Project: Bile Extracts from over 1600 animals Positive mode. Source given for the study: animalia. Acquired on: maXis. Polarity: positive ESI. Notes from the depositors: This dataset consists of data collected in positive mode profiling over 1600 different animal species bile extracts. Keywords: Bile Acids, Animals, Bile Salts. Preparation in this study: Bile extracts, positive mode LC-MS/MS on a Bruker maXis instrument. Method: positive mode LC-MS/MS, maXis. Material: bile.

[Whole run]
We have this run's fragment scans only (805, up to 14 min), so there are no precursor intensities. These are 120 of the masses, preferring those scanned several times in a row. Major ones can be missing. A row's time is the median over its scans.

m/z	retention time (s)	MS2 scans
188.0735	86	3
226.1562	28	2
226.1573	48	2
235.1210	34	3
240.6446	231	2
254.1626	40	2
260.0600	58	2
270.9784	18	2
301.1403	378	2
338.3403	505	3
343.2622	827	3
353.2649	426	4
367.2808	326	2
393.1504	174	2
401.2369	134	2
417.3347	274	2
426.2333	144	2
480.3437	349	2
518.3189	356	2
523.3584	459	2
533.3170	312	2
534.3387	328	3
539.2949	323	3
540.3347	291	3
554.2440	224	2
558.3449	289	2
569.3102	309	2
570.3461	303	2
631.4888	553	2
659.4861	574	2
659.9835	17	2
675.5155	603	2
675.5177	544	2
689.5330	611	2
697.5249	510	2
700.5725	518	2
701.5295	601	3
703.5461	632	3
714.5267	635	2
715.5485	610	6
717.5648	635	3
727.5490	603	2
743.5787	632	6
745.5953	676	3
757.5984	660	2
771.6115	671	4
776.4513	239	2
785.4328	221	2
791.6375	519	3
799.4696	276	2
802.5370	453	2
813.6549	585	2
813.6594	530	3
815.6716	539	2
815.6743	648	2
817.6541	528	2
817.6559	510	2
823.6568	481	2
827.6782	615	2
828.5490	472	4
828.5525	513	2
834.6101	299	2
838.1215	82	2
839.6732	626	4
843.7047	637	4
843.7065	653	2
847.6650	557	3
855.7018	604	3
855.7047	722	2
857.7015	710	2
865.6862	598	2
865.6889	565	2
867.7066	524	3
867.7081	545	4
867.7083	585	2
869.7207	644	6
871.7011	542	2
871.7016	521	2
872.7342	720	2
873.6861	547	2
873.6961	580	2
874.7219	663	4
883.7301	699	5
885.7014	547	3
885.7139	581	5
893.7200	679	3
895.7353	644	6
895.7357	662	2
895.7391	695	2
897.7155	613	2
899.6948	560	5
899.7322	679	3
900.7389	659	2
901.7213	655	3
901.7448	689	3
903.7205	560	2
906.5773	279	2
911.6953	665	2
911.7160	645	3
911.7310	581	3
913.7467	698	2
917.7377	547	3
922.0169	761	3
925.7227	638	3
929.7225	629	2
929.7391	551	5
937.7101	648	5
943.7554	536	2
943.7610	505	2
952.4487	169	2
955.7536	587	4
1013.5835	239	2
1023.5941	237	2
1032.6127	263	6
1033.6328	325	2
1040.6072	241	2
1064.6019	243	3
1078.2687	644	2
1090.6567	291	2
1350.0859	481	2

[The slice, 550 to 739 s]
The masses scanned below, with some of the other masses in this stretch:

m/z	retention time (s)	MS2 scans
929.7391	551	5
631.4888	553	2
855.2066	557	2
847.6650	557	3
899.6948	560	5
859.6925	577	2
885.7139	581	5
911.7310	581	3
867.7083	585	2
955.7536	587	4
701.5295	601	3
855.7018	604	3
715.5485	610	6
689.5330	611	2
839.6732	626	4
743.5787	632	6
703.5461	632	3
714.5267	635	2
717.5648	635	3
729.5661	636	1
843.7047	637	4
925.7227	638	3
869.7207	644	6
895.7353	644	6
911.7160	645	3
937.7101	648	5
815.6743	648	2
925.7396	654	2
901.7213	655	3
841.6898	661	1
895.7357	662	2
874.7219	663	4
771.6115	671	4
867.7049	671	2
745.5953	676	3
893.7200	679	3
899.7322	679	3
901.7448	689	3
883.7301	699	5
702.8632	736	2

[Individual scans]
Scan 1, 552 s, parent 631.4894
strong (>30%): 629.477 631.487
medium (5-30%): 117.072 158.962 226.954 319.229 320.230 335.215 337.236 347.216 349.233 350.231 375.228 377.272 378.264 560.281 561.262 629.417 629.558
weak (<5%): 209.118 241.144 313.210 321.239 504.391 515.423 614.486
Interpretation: Composition C37H68NaO6+; not identified further. A better scan would help confirm this.

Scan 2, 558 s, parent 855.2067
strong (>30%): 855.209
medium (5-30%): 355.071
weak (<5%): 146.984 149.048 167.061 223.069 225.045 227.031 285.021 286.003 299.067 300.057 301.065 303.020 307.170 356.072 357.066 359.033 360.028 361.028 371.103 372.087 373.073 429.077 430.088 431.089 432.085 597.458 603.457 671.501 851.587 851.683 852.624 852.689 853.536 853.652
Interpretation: Tentative composition C42H40NaO18+. A better scan would help confirm this. (p = 0.77)

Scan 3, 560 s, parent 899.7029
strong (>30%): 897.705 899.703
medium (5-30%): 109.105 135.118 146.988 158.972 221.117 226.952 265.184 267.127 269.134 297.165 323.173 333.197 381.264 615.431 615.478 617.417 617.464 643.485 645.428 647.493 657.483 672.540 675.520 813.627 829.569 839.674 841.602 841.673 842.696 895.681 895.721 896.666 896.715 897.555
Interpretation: Neutral losses: C2H4O2 to 839.674. Low-mass fragments fit 135.118 C10H15+.

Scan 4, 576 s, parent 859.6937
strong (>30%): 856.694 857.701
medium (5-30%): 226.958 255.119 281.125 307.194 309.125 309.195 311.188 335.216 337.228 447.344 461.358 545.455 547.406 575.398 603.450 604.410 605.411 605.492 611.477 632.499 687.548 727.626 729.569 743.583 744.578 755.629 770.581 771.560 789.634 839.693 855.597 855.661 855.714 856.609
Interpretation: Neutral losses: HF to 839.693.

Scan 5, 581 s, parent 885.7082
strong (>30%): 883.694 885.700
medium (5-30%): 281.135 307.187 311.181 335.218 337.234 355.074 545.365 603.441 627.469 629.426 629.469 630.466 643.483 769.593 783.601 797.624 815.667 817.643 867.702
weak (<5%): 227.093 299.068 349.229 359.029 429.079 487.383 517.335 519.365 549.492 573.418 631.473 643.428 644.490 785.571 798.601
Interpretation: Neutral losses: H2O to 867.702, C5H8 to 817.643.

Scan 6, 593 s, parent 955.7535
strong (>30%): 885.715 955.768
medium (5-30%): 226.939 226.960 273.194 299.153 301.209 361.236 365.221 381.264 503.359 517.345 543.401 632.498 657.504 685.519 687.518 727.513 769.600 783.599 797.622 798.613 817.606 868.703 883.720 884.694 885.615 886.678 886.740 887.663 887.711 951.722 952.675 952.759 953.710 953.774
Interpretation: Tentative composition C57H104NaO9+.

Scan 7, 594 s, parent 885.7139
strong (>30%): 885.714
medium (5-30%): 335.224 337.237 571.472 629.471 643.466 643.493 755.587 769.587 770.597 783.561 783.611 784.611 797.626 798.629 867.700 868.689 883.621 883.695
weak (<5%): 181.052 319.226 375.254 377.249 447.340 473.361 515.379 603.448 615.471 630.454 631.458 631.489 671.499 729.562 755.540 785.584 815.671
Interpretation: Neutral losses: NH3 to 868.689, H2O to 867.700.

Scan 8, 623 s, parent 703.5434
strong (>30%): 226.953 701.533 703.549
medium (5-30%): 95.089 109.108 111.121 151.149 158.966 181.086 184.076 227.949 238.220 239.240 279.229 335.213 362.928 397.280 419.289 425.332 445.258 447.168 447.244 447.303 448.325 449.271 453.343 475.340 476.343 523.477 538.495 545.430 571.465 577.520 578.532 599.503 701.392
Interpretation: Neutral losses: C6H12O6 to 523.477. Low-mass fragments fit 151.149 C11H19+.

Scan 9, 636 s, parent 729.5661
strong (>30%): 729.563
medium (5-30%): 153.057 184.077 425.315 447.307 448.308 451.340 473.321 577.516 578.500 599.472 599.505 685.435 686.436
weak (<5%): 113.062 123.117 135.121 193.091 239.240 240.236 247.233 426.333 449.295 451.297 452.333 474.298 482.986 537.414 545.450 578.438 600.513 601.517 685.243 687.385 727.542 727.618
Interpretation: Tentative composition C45H77O7+.

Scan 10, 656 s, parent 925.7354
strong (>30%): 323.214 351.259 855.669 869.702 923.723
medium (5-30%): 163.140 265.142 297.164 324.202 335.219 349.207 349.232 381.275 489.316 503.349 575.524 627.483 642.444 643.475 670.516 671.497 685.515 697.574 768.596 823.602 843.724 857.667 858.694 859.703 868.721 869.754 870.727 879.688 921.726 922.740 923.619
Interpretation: Neutral losses: C2H6O to 879.688, C5H8 to 857.667.

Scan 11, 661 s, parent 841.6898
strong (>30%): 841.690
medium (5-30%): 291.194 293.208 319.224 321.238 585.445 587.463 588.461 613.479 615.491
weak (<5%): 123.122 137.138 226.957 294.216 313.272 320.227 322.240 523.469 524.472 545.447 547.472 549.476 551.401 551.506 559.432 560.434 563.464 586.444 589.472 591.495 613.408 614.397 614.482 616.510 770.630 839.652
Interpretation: Tentative composition C53H93O7+. (p = 0.51)

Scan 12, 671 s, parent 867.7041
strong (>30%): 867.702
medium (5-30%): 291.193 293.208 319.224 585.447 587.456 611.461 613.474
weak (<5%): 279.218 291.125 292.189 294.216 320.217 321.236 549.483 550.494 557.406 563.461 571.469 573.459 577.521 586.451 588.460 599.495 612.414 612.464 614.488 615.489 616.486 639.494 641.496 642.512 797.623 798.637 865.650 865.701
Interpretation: Tentative composition C53H96NaO7+.

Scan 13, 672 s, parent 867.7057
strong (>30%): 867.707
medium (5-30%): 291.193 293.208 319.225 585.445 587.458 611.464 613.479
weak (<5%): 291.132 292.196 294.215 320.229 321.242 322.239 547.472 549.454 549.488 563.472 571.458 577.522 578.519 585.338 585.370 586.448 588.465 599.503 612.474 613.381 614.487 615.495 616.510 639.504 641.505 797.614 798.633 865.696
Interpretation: Tentative composition C53H96NaO7+.

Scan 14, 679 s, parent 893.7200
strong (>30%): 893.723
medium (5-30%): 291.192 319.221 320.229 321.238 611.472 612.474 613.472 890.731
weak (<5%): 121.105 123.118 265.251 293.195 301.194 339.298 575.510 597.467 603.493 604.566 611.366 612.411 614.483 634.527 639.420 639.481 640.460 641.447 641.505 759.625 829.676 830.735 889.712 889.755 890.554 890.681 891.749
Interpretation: Low-mass fragments fit 123.118 C9H15+.

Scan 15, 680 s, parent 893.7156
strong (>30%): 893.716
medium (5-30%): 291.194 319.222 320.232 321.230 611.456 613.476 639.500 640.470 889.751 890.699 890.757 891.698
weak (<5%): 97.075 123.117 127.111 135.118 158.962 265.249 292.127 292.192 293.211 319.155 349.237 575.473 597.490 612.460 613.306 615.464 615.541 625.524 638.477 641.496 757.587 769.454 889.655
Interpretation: Low-mass fragments fit 135.118 C10H15+, 123.117 C9H15+.

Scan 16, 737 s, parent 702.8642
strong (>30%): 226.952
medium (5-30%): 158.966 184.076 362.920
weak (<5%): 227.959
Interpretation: Reads as salt cluster ion. A better scan would help confirm this. (p = 0.50)

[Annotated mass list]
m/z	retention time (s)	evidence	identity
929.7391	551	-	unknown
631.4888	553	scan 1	probably C37H68NaO6+
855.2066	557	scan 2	tentatively C42H40NaO18+
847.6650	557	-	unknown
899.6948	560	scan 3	unknown
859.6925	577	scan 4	unknown
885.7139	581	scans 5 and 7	unknown
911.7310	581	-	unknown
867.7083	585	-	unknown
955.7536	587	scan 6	tentatively C57H104NaO9+
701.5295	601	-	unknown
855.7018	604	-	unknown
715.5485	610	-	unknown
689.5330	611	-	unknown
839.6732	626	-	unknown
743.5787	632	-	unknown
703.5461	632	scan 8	unknown
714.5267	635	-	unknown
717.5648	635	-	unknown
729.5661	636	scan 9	tentatively C45H77O7+
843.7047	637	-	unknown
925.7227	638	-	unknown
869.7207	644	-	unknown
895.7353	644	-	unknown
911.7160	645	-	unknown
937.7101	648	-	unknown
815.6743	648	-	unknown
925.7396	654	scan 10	unknown
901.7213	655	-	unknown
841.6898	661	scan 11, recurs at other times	tentatively C53H93O7+ (perhaps background, or a peak's tail)
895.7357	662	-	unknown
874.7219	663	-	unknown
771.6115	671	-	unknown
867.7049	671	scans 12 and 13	tentatively C53H96NaO7+
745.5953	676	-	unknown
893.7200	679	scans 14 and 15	unknown
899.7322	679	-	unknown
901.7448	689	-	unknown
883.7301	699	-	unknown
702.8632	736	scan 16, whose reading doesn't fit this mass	unknown